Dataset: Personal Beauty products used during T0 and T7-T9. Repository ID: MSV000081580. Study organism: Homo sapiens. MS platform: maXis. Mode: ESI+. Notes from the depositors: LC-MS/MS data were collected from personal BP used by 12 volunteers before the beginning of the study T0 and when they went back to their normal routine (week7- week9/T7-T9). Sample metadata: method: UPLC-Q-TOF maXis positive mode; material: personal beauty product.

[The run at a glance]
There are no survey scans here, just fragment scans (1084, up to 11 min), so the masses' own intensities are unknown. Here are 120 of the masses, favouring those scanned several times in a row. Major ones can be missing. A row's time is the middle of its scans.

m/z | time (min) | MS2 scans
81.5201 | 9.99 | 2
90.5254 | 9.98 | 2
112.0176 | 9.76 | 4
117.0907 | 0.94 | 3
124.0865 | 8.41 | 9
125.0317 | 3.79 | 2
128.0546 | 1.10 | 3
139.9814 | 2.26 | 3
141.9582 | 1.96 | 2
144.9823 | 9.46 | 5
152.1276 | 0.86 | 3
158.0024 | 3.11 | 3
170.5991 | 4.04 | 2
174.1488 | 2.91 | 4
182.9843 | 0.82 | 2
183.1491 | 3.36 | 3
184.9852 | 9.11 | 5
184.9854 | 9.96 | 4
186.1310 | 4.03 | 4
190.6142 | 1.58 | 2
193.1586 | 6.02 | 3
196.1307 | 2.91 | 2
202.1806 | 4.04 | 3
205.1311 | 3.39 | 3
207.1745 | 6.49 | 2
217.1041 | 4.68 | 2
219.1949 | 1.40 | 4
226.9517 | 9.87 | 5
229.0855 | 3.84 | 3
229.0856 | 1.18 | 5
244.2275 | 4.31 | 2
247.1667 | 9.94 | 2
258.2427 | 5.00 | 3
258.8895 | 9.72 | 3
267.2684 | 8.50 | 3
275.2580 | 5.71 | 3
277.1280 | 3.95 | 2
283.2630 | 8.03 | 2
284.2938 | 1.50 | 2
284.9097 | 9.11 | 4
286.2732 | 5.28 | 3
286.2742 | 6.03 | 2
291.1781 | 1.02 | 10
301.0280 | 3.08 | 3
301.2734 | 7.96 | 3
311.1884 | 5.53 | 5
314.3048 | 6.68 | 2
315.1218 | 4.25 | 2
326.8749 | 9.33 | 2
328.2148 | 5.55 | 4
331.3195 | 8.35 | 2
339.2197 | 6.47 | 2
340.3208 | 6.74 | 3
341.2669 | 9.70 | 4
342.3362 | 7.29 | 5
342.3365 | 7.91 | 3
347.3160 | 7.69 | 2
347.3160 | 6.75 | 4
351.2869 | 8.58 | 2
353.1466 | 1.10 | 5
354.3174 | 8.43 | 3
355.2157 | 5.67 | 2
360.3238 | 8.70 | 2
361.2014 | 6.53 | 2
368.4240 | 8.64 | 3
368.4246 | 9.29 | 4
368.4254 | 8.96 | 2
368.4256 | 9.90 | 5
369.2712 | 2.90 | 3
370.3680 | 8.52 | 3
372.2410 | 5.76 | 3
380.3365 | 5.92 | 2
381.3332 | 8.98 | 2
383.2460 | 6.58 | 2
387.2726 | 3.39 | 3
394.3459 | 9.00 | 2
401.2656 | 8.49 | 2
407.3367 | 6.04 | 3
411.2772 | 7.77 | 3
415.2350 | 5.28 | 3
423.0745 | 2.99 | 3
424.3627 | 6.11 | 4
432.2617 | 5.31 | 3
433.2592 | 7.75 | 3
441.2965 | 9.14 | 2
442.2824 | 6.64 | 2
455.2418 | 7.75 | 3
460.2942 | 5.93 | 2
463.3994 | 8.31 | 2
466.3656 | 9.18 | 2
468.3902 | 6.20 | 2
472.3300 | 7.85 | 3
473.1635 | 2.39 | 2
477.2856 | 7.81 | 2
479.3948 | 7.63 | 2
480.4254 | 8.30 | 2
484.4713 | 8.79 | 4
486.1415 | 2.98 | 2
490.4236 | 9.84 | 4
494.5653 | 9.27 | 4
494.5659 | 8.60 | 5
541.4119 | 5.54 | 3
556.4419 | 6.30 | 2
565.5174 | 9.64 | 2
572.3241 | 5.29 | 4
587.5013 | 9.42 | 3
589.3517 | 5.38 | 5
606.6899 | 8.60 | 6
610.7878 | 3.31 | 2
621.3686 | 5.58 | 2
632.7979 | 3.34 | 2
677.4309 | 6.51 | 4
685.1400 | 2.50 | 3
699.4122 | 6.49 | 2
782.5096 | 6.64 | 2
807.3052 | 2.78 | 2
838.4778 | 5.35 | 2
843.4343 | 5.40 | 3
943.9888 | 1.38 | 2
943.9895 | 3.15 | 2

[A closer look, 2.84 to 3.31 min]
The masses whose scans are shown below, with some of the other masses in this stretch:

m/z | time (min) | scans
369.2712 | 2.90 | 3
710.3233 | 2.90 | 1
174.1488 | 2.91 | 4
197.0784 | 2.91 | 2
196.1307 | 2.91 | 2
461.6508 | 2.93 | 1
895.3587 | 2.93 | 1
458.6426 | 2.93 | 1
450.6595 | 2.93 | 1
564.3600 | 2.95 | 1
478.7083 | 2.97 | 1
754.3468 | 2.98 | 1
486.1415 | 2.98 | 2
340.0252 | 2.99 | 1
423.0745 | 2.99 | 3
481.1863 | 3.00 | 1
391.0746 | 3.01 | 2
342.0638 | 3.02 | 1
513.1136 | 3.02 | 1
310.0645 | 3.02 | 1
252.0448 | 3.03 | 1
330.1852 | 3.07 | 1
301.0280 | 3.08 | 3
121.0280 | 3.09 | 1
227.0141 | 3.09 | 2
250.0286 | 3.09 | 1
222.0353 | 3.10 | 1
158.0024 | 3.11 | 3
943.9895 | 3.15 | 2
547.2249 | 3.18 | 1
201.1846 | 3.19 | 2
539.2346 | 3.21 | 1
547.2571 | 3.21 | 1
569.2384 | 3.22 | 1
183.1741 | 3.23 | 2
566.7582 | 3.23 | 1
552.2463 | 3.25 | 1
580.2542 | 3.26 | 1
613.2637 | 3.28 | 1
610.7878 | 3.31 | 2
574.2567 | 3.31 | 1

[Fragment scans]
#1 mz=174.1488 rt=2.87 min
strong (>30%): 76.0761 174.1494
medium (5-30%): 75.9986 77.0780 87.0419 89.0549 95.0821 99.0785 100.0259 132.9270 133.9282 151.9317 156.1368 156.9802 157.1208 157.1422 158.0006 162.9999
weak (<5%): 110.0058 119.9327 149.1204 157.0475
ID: The ion is C9H20NO2+.

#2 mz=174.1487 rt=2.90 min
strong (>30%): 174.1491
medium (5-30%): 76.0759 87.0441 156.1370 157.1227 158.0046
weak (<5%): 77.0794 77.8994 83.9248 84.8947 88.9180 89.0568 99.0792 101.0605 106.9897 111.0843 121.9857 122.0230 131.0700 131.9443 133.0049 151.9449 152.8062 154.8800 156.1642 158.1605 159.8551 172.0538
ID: C9H20NO2+; most likely C9H19NO2 as [M+H]+. No structure assigned. (p = 0.83).
Fragment ions:
76.0759 C3H10NO+ (loss of C6H10O)
87.0441 C4H7O2+ (loss of C5H13N)
99.0792 C6H11O+ (loss of C3H9NO)
101.0605 C5H9O2+ (loss of C4H11N)
156.1370 C9H18NO+ (loss of H2O)
157.1227 C9H17O2+ (loss of NH3)
174.1491 C9H20NO2+ precursor

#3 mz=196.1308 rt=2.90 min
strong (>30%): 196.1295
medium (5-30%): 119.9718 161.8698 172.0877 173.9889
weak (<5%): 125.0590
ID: Appears at about the same time as scan 2, and the two masses fit one molecule, C9H19NO2, as [M+H]+ there and [M+Na]+ here. The ion is then C9H19NNaO2+.

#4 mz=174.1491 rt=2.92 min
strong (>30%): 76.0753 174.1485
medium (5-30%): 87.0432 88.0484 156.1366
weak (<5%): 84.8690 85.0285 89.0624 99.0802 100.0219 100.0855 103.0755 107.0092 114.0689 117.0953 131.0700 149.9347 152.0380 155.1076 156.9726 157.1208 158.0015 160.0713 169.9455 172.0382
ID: The ion is C9H20NO2+. (p = 0.91).
Fragment ions:
76.0753 C3H10NO+ (loss of C6H10O)
85.0285 C4H5O2+
87.0432 C4H7O2+ (loss of C5H13N)
99.0802 C6H11O+ (loss of C3H9NO)
103.0755 C5H11O2+ (loss of C4H9N)
157.1208 C9H17O2+ (loss of NH3)
174.1485 C9H20NO2+ precursor

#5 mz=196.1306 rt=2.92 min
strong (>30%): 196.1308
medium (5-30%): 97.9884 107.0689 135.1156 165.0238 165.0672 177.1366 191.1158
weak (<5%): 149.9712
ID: Elutes with scan 2, and the two masses fit one molecule, C9H19NO2, as [M+H]+ there and [M+Na]+ here. The ion is then C9H19NNaO2+.

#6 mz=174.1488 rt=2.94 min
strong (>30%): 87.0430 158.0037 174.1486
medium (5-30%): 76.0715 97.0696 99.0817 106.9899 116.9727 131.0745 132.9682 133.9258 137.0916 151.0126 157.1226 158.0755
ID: Best ion formula, uncertain: C9H20NO2+. Some main peaks are unassigned, so the spectrum may be mixed.

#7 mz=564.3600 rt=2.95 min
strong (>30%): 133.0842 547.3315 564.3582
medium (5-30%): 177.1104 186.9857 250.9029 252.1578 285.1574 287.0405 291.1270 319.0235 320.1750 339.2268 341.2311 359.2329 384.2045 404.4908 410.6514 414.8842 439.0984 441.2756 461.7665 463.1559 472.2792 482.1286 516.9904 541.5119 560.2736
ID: Best ion formula, uncertain: C24H54NO13+. A better scan would help confirm this.

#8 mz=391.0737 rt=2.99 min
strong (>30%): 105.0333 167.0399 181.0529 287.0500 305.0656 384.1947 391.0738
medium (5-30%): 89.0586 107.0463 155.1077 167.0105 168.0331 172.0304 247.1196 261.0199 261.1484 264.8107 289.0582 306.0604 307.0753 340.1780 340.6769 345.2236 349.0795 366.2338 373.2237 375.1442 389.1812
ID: Low-mass fragments fit 155.1077 C9H15O2+, 89.0586 C4H9O2+. Commonly read as 89.0586 (polyethylene glycol unit), though other structures fit. No confident formula. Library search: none.

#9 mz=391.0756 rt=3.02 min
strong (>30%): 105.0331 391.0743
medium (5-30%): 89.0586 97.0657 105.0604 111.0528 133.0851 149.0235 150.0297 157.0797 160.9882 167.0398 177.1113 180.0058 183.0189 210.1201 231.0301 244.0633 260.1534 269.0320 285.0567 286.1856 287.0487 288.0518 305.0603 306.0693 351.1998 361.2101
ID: Low-mass fragments fit 97.0657 C6H9O+, 89.0586 C4H9O2+. No confident formula. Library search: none.

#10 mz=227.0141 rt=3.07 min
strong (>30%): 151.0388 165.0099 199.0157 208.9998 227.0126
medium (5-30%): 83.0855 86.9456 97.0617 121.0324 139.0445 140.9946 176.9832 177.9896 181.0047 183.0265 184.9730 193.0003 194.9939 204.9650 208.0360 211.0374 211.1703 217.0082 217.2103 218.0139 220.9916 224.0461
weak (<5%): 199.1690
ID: Candidate ion formulas, none certain: C8H7N2O4S+ 0.09. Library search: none.

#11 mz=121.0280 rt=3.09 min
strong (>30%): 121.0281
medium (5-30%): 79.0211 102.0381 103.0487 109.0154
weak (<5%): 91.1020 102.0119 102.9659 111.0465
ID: Best ion formula, uncertain: C7H5O2+. Another ion of the same compound would help confirm this.

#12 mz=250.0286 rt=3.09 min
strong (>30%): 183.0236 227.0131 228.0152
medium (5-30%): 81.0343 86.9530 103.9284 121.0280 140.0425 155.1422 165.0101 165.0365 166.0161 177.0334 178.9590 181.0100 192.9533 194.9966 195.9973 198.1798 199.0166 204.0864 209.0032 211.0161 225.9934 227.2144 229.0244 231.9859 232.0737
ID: Mass differences fit 3 H2O to 195.9973. Low-mass fragments fit 81.0343 C5H5O+. No confident formula. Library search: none.

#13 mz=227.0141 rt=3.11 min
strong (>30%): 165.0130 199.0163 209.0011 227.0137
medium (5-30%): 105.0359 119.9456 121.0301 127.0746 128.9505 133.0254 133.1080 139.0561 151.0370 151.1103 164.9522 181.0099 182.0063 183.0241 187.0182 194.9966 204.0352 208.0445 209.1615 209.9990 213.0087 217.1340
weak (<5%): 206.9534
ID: Mass differences fit CO2 to 183.0241. Candidate ion formulas, none certain: C8H7N2O4S+ 0.36. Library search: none.

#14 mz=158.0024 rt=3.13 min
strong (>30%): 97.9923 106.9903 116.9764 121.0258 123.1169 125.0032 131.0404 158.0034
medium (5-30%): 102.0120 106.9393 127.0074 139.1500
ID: Candidate ion formulas, none certain: C4H4N3O2S+ 0.69. The first would be C4H3N3O2S as [M+H]+. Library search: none.

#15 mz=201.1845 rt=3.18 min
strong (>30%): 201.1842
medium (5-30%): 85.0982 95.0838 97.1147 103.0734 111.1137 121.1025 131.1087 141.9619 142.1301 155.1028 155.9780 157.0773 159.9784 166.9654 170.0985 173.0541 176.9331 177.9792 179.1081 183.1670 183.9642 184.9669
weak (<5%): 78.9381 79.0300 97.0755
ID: Best ion formula, uncertain: C12H25O2+. A better scan would help confirm this. Some main peaks are unassigned, so the spectrum may be mixed.

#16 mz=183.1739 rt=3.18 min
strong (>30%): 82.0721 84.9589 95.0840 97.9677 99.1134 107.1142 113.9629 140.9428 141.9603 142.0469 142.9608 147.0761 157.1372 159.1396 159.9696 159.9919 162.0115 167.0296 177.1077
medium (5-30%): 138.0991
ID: Best ion formula, uncertain: C12H23O+. Another ion of the same compound would help confirm this. Some main peaks are unassigned, so the spectrum may be mixed.

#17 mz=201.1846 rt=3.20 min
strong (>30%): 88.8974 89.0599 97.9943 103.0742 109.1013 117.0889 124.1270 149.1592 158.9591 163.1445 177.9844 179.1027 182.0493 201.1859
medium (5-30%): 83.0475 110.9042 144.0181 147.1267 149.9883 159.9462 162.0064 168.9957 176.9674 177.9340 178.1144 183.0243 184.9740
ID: Best ion formula, uncertain: C12H25O2+. Some main peaks are unassigned, so the spectrum may be mixed.

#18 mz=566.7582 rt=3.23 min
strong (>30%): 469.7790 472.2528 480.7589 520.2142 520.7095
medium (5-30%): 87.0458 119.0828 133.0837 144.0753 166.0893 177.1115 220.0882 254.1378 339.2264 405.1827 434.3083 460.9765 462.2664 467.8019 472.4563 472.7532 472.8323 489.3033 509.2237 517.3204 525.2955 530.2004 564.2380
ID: Mass differences fit C3H2O3 to 480.7589. Low-mass fragments fit 144.0753 C5H10N3O2+. No confident formula. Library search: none.

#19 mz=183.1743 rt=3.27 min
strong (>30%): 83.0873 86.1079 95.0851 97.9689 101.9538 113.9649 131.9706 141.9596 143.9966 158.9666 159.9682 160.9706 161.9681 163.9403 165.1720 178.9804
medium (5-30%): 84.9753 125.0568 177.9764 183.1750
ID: Best ion formula, uncertain: C12H23O+. Another ion of the same compound would help confirm this. Some main peaks are unassigned, so the spectrum may be mixed.

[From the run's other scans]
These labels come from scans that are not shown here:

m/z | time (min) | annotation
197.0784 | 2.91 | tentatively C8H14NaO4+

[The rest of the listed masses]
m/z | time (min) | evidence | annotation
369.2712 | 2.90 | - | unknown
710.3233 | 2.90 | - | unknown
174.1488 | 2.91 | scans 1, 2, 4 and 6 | probably C9H19NO2 [M+H]+
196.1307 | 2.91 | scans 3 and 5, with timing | probably [M+Na]+ of the molecule that gives 174.1488 (C9H19NO2)
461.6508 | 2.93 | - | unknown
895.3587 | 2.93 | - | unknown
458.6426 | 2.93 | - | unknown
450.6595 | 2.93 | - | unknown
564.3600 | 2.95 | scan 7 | tentatively C24H54NO13+
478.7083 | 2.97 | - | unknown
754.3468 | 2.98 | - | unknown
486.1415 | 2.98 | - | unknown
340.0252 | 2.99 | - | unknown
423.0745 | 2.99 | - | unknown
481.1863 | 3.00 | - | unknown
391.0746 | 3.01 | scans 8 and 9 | unknown
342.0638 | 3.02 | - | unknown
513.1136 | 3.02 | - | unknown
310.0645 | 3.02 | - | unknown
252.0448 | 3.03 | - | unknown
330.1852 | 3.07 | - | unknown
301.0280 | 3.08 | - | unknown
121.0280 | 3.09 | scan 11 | tentatively C7H5O2+
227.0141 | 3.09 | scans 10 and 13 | unknown
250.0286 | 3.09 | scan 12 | unknown
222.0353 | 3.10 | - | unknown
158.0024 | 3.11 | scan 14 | unknown
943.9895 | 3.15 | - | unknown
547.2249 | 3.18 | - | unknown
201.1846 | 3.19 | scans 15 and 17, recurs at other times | tentatively C12H25O2+ (the spectrum may be mixed) (perhaps background, or a peak's tail)
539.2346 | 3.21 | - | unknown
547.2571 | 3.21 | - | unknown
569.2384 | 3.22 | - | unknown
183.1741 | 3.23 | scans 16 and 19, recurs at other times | tentatively C12H23O+ (the spectrum may be mixed) (perhaps background, or a peak's tail)
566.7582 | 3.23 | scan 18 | unknown
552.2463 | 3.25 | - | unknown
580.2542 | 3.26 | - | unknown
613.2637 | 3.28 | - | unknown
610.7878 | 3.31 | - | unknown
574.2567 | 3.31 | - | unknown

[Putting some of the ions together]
- At 2.91 min, 2 masses probably come from one molecule, C9H19NO2: 174.1488 [M+H]+ and 196.1307 [M+Na]+.